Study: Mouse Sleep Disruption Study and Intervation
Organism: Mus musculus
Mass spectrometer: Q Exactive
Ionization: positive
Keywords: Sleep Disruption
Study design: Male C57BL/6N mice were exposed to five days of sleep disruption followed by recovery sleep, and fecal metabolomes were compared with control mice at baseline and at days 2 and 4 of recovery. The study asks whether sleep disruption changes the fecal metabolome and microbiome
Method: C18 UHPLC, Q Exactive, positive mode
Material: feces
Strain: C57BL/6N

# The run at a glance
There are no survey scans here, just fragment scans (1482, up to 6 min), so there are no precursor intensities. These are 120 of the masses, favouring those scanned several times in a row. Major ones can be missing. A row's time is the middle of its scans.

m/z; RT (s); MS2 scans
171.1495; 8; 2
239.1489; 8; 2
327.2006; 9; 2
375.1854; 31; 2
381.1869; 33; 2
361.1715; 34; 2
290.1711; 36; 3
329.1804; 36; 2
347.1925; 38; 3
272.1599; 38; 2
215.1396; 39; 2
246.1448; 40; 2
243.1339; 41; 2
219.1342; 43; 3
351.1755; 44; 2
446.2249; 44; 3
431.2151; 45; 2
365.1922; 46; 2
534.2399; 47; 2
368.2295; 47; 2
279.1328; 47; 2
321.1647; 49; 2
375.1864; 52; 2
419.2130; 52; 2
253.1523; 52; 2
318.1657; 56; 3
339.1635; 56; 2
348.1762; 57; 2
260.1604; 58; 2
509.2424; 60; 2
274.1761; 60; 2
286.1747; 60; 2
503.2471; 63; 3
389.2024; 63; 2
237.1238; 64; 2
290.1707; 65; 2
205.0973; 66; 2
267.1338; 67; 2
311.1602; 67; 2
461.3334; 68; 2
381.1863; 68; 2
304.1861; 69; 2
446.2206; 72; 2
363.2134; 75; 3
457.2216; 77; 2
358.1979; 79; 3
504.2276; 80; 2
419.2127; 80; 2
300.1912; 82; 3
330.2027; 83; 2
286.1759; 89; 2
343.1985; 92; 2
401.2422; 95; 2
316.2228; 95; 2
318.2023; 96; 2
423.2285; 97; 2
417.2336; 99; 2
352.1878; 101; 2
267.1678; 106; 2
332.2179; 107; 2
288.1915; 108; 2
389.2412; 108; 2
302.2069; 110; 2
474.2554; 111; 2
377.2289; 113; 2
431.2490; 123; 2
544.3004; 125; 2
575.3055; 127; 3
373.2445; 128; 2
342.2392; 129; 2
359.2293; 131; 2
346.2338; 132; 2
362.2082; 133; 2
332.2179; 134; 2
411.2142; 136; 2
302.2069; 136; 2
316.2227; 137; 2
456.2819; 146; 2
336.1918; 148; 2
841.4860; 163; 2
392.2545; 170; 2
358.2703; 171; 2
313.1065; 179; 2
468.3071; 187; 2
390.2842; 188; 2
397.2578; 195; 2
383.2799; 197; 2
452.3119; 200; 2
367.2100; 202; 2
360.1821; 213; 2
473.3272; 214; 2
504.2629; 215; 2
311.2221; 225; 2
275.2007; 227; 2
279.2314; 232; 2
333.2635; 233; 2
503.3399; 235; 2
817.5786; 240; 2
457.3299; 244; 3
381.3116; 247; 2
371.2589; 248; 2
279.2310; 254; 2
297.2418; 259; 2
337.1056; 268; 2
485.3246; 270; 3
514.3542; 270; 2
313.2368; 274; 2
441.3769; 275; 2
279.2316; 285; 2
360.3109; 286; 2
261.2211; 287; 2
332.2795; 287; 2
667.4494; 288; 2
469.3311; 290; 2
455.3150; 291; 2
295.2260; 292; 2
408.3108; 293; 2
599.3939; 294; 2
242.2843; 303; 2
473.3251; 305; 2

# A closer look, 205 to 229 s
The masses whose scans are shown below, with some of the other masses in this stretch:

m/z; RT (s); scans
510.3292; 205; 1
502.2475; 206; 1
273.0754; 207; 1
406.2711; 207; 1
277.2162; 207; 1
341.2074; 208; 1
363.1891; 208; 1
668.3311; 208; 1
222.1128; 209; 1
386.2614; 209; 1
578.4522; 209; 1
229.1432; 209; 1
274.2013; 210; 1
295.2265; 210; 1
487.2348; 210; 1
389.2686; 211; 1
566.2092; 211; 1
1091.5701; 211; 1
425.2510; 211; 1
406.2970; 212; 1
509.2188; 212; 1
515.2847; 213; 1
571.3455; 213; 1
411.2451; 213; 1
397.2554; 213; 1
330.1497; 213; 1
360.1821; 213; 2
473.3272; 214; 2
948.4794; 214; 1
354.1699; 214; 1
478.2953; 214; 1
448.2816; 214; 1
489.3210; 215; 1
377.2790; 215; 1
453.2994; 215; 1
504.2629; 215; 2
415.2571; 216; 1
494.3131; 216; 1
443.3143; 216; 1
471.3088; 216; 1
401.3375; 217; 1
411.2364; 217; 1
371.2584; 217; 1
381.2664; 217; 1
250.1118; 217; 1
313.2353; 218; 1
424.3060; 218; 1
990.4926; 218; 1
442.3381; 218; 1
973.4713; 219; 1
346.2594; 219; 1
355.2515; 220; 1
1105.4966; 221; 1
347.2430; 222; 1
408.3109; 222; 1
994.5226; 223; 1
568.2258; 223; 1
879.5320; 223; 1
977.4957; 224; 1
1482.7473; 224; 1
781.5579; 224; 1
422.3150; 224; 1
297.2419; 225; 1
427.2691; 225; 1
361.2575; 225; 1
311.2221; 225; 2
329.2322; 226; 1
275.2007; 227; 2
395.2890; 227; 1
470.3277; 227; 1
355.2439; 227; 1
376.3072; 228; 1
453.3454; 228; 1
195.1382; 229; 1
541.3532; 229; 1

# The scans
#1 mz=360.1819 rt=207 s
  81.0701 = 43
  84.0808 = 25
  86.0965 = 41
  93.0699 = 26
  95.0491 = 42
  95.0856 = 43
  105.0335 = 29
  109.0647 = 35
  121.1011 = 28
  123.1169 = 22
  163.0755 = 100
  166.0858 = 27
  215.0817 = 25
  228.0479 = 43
Tentative composition C20H26NO5+. (p = 0.54).
Peaks:
- m/z 81.0701 C6H9+
- m/z 93.0699 C7H9+
- m/z 95.0491 C6H7O+
- m/z 95.0856 C7H11+
- m/z 105.0335 C7H5O+
- m/z 109.0647 C7H9O+
- m/z 121.1011 C9H13+
- m/z 123.1169 C9H15+
- m/z 163.0755 C10H11O2+
- m/z 166.0858 C9H12NO2+

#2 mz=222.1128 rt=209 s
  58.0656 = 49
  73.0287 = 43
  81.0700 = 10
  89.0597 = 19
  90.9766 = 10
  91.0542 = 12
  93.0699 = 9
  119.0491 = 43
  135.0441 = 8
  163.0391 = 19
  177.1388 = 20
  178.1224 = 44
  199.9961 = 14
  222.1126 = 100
Tentative composition C12H16NO3+. (p = 0.61).
Peaks:
- m/z 58.0656 C3H8N+
- m/z 73.0287 C3H5O2+
- m/z 81.0700 C6H9+
- m/z 91.0542 C7H7+
- m/z 93.0699 C7H9+
- m/z 119.0491 C8H7O+
- m/z 135.0441 C8H7O2+
- m/z 163.0391 C9H7O3+
- m/z 178.1224 C11H16NO+
- m/z 222.1126 precursor

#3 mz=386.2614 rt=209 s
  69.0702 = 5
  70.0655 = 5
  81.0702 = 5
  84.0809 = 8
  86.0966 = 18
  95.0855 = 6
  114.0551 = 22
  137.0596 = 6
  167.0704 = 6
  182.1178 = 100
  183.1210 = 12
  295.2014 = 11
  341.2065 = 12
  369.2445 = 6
Low-mass fragments fit 114.0551 C5H8NO2+, 95.0855 C7H11+, 86.0966 C5H12N+, 84.0809 C5H10N+, 81.0702 C6H9+, 70.0655 C4H8N+, 69.0702 C5H9+. Possible markers: 86.0966 (leucine or isoleucine immonium).

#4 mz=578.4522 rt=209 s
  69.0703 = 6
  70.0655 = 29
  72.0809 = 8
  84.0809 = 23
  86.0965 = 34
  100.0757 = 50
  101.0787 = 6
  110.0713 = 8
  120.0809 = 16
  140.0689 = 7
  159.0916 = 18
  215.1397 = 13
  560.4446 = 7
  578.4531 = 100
C33H60N3O5+; most likely C33H59N3O5 as [M+H]+. No structure assigned. This scan alone may not settle the call. (p = 0.81).
Chance of each structure for C33H59N3O5 [M+H]+:
- CC(=O)NCCCCNCCCNC(=O)CCC(C)C1CCC2C3C(O)C(O)C4CC(O)CCC4(C)C3CCC12C: 0.17
- N-acetyl-spermidine-CA, CC(=O)NCCCCNCCCNC(=O)CCC(C)C1CCC2C3C(O)CC4CC(O)CCC4(C)C3CC(O)C12C: 0.13
- CC(=O)NCCCNCCCCNC(=O)CCC(C)C1CCC2C3C(O)CC4CC(O)CCC4(C)C3CC(O)C12C (in silico): 0.04
- none of these: 0.66
Peaks:
- m/z 69.0703 C5H9+
- m/z 70.0655 C4H8N+
- m/z 72.0809 C4H10N+
- m/z 84.0809 C5H10N+
- m/z 86.0965 C5H12N+
- m/z 100.0757 C5H10NO+
- m/z 110.0713 C5H8N3+
- m/z 159.0916 C10H11N2+
- m/z 215.1397 C10H19N2O3+
- m/z 560.4446 C33H58N3O4+
- m/z 578.4531 precursor

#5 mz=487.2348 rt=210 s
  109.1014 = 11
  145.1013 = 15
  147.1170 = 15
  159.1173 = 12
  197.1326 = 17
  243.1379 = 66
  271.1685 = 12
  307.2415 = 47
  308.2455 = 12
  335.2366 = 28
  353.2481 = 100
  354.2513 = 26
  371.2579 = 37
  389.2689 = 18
C24H39O8S+; most likely C24H38O8S as [M+H]+. No structure assigned. (p = 0.93). Class: Steroids and steroid derivatives.
Peaks:
- m/z 109.1014 C8H13+
- m/z 145.1013 C11H13+
- m/z 147.1170 C11H15+
- m/z 159.1173 C12H15+
- m/z 197.1326 C15H17+
- m/z 243.1379 C16H19O2+
- m/z 271.1685 C18H23O2+
- m/z 307.2415 C23H31+
- m/z 389.2689 C24H37O4+

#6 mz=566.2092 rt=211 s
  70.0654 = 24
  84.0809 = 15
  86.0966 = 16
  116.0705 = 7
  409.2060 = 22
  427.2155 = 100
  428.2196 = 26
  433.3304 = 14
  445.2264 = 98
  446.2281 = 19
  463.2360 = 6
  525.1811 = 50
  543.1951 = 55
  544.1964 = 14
Low-mass fragments fit 116.0705 C5H10NO2+, 86.0966 C5H12N+, 84.0809 C5H10N+, 70.0654 C4H8N+. Possible markers: 86.0966 (leucine or isoleucine immonium), 84.0809 (lysine or pipecolate immonium), 70.0654 (proline immonium).

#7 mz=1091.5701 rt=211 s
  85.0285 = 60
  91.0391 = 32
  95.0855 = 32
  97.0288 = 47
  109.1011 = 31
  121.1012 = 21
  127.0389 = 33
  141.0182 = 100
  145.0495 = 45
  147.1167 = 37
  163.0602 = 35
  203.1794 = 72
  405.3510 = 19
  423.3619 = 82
Low-mass fragments fit 147.1167 C11H15+, 121.1012 C9H13+, 109.1011 C8H13+, 97.0288 C5H5O2+, 95.0855 C7H11+, 91.0391 C3H7O3+, 85.0285 C4H5O2+.

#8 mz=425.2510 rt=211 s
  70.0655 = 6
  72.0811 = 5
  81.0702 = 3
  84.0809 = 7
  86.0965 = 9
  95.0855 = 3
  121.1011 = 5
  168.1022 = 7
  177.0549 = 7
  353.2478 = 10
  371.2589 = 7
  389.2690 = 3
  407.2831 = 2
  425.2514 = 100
Low-mass fragments fit 121.1011 C9H13+, 95.0855 C7H11+, 86.0965 C5H12N+, 84.0809 C5H10N+, 81.0702 C6H9+, 72.0811 C4H10N+, 70.0655 C4H8N+. Possible markers: 86.0965 (leucine or isoleucine immonium), 84.0809 (lysine or pipecolate immonium), 70.0655 (proline immonium).

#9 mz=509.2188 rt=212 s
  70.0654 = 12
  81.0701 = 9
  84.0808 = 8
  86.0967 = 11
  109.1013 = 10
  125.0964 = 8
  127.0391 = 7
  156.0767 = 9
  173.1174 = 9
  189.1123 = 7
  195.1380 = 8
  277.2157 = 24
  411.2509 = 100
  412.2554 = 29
Elutes with scan 5, and the two masses fit one molecule, C24H38O8S, as [M+H]+ there and [M+Na]+ here. Without that clue: Low-mass fragments fit 109.1013 C8H13+, 86.0967 C5H12N+, 84.0808 C5H10N+, 81.0701 C6H9+, 70.0654 C4H8N+.

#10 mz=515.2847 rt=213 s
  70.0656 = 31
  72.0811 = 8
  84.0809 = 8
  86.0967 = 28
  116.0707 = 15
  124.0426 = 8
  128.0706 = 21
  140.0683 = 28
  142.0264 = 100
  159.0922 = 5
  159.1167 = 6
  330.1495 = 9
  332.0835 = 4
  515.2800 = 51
Low-mass fragments fit 159.1167 C12H15+, 116.0707 C5H10NO2+, 86.0967 C5H12N+, 84.0809 C5H10N+, 72.0811 C4H10N+, 70.0656 C4H8N+. Possible markers: 86.0967 (leucine or isoleucine immonium), 70.0656 (proline immonium).

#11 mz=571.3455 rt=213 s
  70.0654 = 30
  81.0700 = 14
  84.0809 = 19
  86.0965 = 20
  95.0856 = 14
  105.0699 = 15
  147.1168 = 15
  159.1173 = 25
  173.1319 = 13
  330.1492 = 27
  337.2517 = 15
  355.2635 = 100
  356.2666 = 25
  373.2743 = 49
Low-mass fragments fit 159.1173 C12H15+, 147.1168 C11H15+, 105.0699 C8H9+, 95.0856 C7H11+, 86.0965 C5H12N+, 84.0809 C5H10N+, 81.0700 C6H9+, 70.0654 C4H8N+. Possible markers: 86.0965 (leucine or isoleucine immonium), 84.0809 (lysine or pipecolate immonium), 70.0654 (proline immonium).

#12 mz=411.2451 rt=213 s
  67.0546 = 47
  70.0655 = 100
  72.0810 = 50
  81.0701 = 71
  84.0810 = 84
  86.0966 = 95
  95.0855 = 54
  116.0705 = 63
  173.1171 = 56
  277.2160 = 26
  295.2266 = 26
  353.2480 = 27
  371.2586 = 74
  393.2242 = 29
Low-mass fragments fit 116.0705 C5H10NO2+, 95.0855 C7H11+, 86.0966 C5H12N+, 84.0810 C5H10N+, 81.0701 C6H9+, 72.0810 C4H10N+, 70.0655 C4H8N+, 67.0546 C5H7+. Possible markers: 86.0966 (leucine or isoleucine immonium), 84.0810 (lysine or pipecolate immonium), 70.0655 (proline immonium).

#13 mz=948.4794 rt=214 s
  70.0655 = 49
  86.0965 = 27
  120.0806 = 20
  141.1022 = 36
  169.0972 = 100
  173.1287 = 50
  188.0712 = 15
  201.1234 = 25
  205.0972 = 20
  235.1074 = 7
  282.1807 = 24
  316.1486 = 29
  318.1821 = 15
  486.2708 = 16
Tentative composition C47H66N9O12+. (p = 0.87).
Peaks:
- m/z 70.0655 C4H8N+
- m/z 86.0965 C5H12N+
- m/z 141.1022 C7H13N2O+
- m/z 169.0972 C8H13N2O2+
- m/z 173.1287 C8H17N2O2+
- m/z 188.0712 C11H10NO2+
- m/z 201.1234 C9H17N2O3+
- m/z 205.0972 C11H13N2O2+
- m/z 235.1074 C12H15N2O3+
- m/z 282.1807 C14H24N3O3+
- m/z 318.1821 C17H24N3O3+

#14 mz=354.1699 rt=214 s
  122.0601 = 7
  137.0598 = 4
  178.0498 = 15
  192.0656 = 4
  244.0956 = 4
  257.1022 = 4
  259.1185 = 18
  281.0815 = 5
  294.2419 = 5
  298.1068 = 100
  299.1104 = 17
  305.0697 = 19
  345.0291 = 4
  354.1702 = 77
Mass differences fit C4H8 to 298.1068. Tentative formulas, best first: C21H24NO4+ 0.37.

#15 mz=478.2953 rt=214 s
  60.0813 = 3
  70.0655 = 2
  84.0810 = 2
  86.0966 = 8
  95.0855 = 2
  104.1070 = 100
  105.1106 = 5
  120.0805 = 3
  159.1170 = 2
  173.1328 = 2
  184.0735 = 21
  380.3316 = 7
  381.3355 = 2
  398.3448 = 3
Low-mass fragments fit 104.1070 C5H14NO+, 86.0966 C5H12N+. Possible markers: 104.1070 (choline). Tentative formulas, best first: C30H40NO4+ 0.28.

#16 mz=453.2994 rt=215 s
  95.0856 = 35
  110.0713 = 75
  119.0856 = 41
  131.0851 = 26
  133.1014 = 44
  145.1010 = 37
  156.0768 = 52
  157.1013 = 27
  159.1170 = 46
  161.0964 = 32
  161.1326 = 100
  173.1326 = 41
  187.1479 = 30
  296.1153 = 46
Low-mass fragments fit 173.1326 C13H17+, 161.1326 C12H17+, 159.1170 C12H15+, 157.1013 C12H13+, 145.1010 C11H13+, 133.1014 C10H13+, 131.0851 C10H11+, 119.0856 C9H11+, 95.0856 C7H11+.

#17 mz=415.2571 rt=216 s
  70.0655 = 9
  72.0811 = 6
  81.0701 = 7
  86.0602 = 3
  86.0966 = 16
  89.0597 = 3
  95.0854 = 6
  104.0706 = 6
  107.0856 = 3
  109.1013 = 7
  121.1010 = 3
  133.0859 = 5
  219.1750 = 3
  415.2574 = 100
Tentative composition C24H35N2O4+. This scan alone may not settle the call. (p = 0.70).
Peaks:
- m/z 70.0655 C4H8N+
- m/z 72.0811 C4H10N+
- m/z 81.0701 C6H9+
- m/z 86.0602 C4H8NO+
- m/z 86.0966 C5H12N+
- m/z 95.0854 C7H11+
- m/z 104.0706 C4H10NO2+
- m/z 107.0856 C8H11+
- m/z 109.1013 C8H13+
- m/z 121.1010 C9H13+
- m/z 219.1750 C15H23O+
- m/z 415.2574 precursor

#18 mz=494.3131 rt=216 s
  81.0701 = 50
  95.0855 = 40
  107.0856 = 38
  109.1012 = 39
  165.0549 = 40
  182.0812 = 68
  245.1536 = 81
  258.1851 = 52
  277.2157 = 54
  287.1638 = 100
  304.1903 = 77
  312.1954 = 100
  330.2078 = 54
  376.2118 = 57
C27H44NO7+; most likely C27H43NO7 as [M+H]+. No structure assigned. This scan alone may not settle the call. (p = 0.76).
Peaks:
- m/z 81.0701 C6H9+
- m/z 95.0855 C7H11+
- m/z 107.0856 C8H11+
- m/z 109.1012 C8H13+
- m/z 165.0549 C9H9O3+
- m/z 182.0812 C9H12NO3+
- m/z 245.1536 C16H21O2+
- m/z 258.1851 C17H24NO+
- m/z 277.2157 C18H29O2+
- m/z 287.1638 C18H23O3+
- m/z 304.1903 C18H26NO3+
- m/z 312.1954 C17H28O5+•
- m/z 330.2078 C20H28NO3+
- m/z 376.2118 C21H30NO5+

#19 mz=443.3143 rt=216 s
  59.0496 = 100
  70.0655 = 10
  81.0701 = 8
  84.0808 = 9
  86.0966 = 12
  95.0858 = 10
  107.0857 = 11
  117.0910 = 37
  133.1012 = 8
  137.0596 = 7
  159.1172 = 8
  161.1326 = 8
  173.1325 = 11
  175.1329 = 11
Low-mass fragments fit 173.1325 C13H17+, 161.1326 C12H17+, 159.1172 C12H15+, 133.1012 C10H13+, 107.0857 C8H11+, 95.0858 C7H11+, 86.0966 C5H12N+, 84.0808 C5H10N+, 81.0701 C6H9+, 70.0655 C4H8N+, 59.0496 C3H7O+.

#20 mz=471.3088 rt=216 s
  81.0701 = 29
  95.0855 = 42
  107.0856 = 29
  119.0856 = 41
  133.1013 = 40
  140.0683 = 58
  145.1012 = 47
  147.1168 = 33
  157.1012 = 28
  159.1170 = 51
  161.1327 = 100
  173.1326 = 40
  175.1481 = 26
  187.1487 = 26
Low-mass fragments fit 173.1326 C13H17+, 161.1327 C12H17+, 159.1170 C12H15+, 157.1012 C12H13+, 147.1168 C11H15+, 145.1012 C11H13+, 133.1013 C10H13+, 119.0856 C9H11+, 107.0856 C8H11+, 95.0855 C7H11+, 81.0701 C6H9+.

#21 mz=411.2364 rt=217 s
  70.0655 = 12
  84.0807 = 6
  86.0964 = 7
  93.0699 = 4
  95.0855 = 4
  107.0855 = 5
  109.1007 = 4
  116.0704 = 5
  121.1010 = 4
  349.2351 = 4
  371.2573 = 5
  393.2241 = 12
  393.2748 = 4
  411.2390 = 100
Low-mass fragments fit 121.1010 C9H13+, 116.0704 C5H10NO2+, 109.1007 C8H13+, 107.0855 C8H11+, 95.0855 C7H11+, 93.0699 C7H9+, 86.0964 C5H12N+, 84.0807 C5H10N+, 70.0655 C4H8N+. Possible markers: 86.0964 (leucine or isoleucine immonium), 84.0807 (lysine or pipecolate immonium), 70.0655 (proline immonium).

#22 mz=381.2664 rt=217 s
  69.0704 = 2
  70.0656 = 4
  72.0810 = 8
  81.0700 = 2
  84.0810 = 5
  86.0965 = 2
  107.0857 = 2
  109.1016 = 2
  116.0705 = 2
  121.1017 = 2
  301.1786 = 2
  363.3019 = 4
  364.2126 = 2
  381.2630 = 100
Low-mass fragments fit 121.1017 C9H13+, 116.0705 C5H10NO2+, 109.1016 C8H13+, 107.0857 C8H11+, 86.0965 C5H12N+, 84.0810 C5H10N+, 81.0700 C6H9+, 72.0810 C4H10N+, 70.0656 C4H8N+, 69.0704 C5H9+. Possible markers: 86.0965 (leucine or isoleucine immonium), 84.0810 (lysine or pipecolate immonium), 70.0656 (proline immonium).

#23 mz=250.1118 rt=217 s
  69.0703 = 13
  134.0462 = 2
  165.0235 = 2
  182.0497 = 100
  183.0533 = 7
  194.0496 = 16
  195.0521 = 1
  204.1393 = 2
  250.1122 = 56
Tentatively N-(3-methylbut-2-enyl)-2-methylsulfanyl-7H-purin-6-amine, CSc1nc(NCC=C(C)C)c2[nH]cnc2n1 (C11H15N5S, [M+H]+). (p = 0.62).
Chance of each structure for C11H15N5S [M+H]+:
- N-(3-methylbut-2-enyl)-2-methylsulfanyl-7H-purin-6-amine, CSc1nc(NCC=C(C)C)c2[nH]cnc2n1: 0.62
- none of these: 0.38
Peaks:
- m/z 69.0703 C5H9+
- m/z 182.0497 C6H8N5S+
- m/z 194.0496 C7H8N5S+
- m/z 250.1122 precursor

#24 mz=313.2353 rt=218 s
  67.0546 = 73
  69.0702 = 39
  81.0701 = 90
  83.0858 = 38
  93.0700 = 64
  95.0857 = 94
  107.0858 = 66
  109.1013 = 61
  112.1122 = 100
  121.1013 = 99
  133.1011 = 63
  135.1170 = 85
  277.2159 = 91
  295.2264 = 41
The ion is C18H33O4+. (p = 1.00).
Peaks:
- m/z 67.0546 C5H7+
- m/z 69.0702 C5H9+
- m/z 81.0701 C6H9+
- m/z 83.0858 C6H11+
- m/z 93.0700 C7H9+
- m/z 95.0857 C7H11+
- m/z 107.0858 C8H11+
- m/z 109.1013 C8H13+
- m/z 121.1013 C9H13+
- m/z 133.1011 C10H13+
- m/z 135.1170 C10H15+
- m/z 277.2159 C18H29O2+
- m/z 295.2264 C18H31O3+

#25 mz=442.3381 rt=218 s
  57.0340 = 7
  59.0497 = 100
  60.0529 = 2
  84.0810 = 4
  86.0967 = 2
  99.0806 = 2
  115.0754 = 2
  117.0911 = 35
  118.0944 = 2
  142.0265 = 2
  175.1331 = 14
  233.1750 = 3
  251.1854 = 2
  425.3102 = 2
Likely PPG (7), CC(O)COC(C)COC(C)COC(C)COC(C)COC(C)COC(C)CO (C21H44O8, [M+NH4]+). (p = 0.85). Class: Organooxygen compounds.
Chance of each structure for C21H44O8 [M+NH4]+:
- PPG (7), CC(O)COC(C)COC(C)COC(C)COC(C)COC(C)COC(C)CO: 0.85
- CC(O)COCC(C)OCC(C)OCC(C)OCC(C)OCC(C)OCC(C)O: 0.03
- none of these: 0.12
Peaks:
- m/z 57.0340 C3H5O+
- m/z 59.0497 C3H7O+
- m/z 117.0911 C6H13O2+
- m/z 175.1331 C9H19O3+

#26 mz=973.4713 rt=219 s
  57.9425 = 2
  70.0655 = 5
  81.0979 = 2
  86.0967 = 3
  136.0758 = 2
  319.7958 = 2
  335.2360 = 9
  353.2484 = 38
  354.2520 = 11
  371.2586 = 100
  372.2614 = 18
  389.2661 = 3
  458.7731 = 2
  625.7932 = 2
Tentative composition C48H77O16S2+. This ion alone may not settle the call. (p = 0.76).
Peaks:
- m/z 335.2360 C24H31O+
- m/z 353.2484 C24H33O2+
- m/z 371.2586 C24H35O3+

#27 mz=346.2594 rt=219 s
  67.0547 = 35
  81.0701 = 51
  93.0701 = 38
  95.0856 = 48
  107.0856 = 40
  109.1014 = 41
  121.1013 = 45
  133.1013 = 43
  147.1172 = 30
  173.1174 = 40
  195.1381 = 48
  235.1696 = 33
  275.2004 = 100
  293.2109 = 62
Tentatively the lipid FA 18:2;O3 (C18H32O5, [M+NH4]+). (p = 0.68).
Peaks:
- m/z 67.0547 C5H7+
- m/z 81.0701 C6H9+
- m/z 93.0701 C7H9+
- m/z 95.0856 C7H11+
- m/z 107.0856 C8H11+
- m/z 109.1014 C8H13+
- m/z 121.1013 C9H13+
- m/z 133.1013 C10H13+
- m/z 147.1172 C11H15+
- m/z 173.1174 C9H17O3+
- m/z 235.1696 C15H23O2+
- m/z 275.2004 C18H27O2+
- m/z 293.2109 C18H29O3+

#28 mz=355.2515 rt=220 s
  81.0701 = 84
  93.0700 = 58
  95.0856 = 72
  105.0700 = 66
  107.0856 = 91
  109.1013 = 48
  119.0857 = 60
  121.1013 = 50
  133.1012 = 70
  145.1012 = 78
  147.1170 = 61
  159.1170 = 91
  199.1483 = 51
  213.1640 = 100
Low-mass fragments fit 147.1170 C11H15+, 145.1012 C11H13+, 133.1012 C10H13+, 121.1013 C9H13+, 119.0857 C9H11+, 109.1013 C8H13+, 107.0856 C8H11+, 105.0700 C8H9+, 95.0856 C7H11+, 93.0700 C7H9+, 81.0701 C6H9+. Tentative formulas, best first: C19H36N2O2P+ 0.16.

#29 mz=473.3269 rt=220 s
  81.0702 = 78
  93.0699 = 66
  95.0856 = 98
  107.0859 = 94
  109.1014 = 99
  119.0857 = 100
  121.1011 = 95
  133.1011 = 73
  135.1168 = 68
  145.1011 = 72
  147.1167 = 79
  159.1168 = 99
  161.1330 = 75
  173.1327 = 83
Low-mass fragments fit 173.1327 C13H17+, 161.1330 C12H17+, 159.1168 C12H15+, 147.1167 C11H15+, 145.1011 C11H13+, 135.1168 C10H15+, 133.1011 C10H13+, 121.1011 C9H13+, 119.0857 C9H11+, 109.1014 C8H13+, 107.0859 C8H11+, 95.0856 C7H11+, 93.0699 C7H9+, 81.0702 C6H9+.

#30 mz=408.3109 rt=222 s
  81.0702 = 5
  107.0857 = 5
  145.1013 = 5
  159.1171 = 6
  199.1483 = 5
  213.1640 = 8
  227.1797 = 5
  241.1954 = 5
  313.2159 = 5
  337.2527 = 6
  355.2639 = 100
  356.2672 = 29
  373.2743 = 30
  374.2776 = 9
[M+NH4]+ of C24H38O4; a weak lead is 7alpha-hydroxy-3-oxo-5beta-cholan-24-oate, CC(CCC(=O)O)C1CCC2C3C(O)CC4CC(=O)CCC4(C)C3CCC12C or something close to it. (p = 0.69). Class: Steroids and steroid derivatives.
Peaks:
- m/z 81.0702 C6H9+
- m/z 107.0857 C8H11+
- m/z 145.1013 C11H13+
- m/z 159.1171 C12H15+
- m/z 199.1483 C15H19+
- m/z 213.1640 C16H21+
- m/z 313.2159 C21H29O2+
- m/z 337.2527 C24H33O+
- m/z 355.2639 C24H35O2+
- m/z 373.2743 C24H37O3+

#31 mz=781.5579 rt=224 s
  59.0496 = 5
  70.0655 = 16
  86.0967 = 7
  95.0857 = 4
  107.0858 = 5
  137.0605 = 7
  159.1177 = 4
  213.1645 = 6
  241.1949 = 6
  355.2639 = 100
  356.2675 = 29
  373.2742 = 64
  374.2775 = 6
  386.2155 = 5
Elutes with scan 30, and together they fit one molecule, C24H38O4, as [M+NH4]+ there and [2M+H]+ here. Without that clue: Low-mass fragments fit 86.0967 C5H12N+, 70.0655 C4H8N+. Possible markers: 70.0655 (proline immonium).

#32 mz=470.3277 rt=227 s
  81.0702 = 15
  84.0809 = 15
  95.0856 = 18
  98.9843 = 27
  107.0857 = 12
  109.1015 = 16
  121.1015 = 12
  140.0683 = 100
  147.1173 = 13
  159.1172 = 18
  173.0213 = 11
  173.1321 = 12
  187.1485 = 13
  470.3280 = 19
The ion is C29H44NO4+. This scan alone may not settle the call. (p = 0.94).
Peaks:
- m/z 81.0702 C6H9+
- m/z 84.0809 C5H10N+
- m/z 95.0856 C7H11+
- m/z 107.0857 C8H11+
- m/z 109.1015 C8H13+
- m/z 121.1015 C9H13+
- m/z 147.1173 C11H15+
- m/z 159.1172 C12H15+
- m/z 173.1321 C13H17+
- m/z 187.1485 C14H19+
- m/z 470.3280 precursor

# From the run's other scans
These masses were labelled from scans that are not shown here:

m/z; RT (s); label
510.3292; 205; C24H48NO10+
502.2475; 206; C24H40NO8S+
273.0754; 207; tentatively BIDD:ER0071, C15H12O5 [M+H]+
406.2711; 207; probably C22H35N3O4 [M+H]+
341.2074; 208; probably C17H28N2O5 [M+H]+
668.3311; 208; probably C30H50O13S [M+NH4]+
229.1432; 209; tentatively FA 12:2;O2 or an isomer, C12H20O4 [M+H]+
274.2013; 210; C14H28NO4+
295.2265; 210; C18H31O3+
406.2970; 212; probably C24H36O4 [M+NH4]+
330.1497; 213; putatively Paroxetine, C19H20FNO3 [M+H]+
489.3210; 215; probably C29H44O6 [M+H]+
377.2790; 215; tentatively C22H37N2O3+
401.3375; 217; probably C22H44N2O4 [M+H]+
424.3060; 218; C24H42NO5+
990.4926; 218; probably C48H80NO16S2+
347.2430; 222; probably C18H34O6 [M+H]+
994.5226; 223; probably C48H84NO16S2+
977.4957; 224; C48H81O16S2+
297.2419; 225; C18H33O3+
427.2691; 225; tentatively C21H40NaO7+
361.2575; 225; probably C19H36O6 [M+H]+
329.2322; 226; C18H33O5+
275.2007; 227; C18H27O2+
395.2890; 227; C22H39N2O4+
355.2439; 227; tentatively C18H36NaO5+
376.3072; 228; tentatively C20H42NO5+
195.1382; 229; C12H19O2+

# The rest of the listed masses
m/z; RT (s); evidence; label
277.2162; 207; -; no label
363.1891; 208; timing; probably [M+Na]+ of the molecule that gives 341.2074 (C17H28N2O5)
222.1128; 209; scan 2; tentatively C12H16NO3+
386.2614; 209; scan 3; no label
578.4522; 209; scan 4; probably C33H59N3O5 [M+H]+
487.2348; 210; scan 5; probably C24H38O8S [M+H]+
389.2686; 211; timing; probably [M+H]+ of the molecule that gives 406.2970 (C24H36O4)
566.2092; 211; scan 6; no label
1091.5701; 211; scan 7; no label
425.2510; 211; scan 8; no label
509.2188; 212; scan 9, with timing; probably [M+Na]+ of the molecule that gives 487.2348 (C24H38O8S)
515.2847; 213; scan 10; no label
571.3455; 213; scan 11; no label
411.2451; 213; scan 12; no label
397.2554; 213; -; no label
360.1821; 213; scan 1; tentatively C20H26NO5+
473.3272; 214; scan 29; no label
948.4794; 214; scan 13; tentatively C47H66N9O12+
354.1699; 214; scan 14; no label
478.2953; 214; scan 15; no label
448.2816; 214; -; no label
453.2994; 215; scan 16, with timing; probably [M+H-2H2O]+ of the molecule that gives 489.3210 (C29H44O6)
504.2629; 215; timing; probably [M+NH4]+ of the molecule that gives 487.2348 (C24H38O8S)
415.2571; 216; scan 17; tentatively C24H35N2O4+
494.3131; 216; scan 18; probably C27H43NO7 [M+H]+
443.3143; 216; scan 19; no label
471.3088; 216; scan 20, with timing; probably [M+H-H2O]+ of the molecule that gives 489.3210 (C29H44O6)
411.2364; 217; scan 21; no label
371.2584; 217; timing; probably [M+H-H2O]+ of the molecule that gives 406.2970 (C24H36O4)
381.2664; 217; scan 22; no label
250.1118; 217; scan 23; tentatively N-(3-methylbut-2-enyl)-2-methylsulfanyl-7H-purin-6-amine, C11H15N5S [M+H]+
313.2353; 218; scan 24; C18H33O4+
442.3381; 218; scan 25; likely PPG (7), C21H44O8 [M+NH4]+, usually a lab contaminant
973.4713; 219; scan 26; tentatively C48H77O16S2+
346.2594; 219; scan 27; tentatively FA 18:2;O3, C18H32O5 [M+NH4]+
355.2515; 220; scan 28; no label
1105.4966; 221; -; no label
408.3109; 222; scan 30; tentatively 7alpha-hydroxy-3-oxo-5beta-cholan-24-oate or an isomer, C24H38O4 [M+NH4]+
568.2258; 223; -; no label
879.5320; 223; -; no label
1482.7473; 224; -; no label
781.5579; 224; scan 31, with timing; probably [2M+H]+ of the molecule that gives 408.3109 (tentatively 7alpha-hydroxy-3-oxo-5beta-cholan-24-oate or an isomer)
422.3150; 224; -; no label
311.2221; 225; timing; probably [M+H-2H2O]+ of the molecule that gives 347.2430 (C18H34O6)
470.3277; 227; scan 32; probably C29H44NO4+
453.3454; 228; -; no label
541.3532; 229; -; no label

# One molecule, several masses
- At 208 s, 2 masses probably come from one molecule, C17H28N2O5: 341.2074 [M+H]+ and 363.1891 [M+Na]+.
- At 210 s, 3 masses probably come from one molecule, C24H38O8S: 487.2348 [M+H]+, 509.2188 [M+Na]+ and 504.2629 [M+NH4]+.
- At 212 s, 3 masses probably come from one molecule, C24H36O4: 406.2970 [M+NH4]+, 389.2686 [M+H]+ and 371.2584 [M+H-H2O]+.
- At 215 s, 3 masses probably come from one molecule, C29H44O6: 489.3210 [M+H]+, 471.3088 [M+H-H2O]+ and 453.2994 [M+H-2H2O]+.
- At 222 s, 2 masses probably come from one molecule, C18H34O6: 347.2430 [M+H]+ and 311.2221 [M+H-2H2O]+.
- At 222 s, 2 masses probably come from one molecule, tentatively 7alpha-hydroxy-3-oxo-5beta-cholan-24-oate or an isomer (C24H38O4): 408.3109 [M+NH4]+ and 781.5579 [2M+H]+.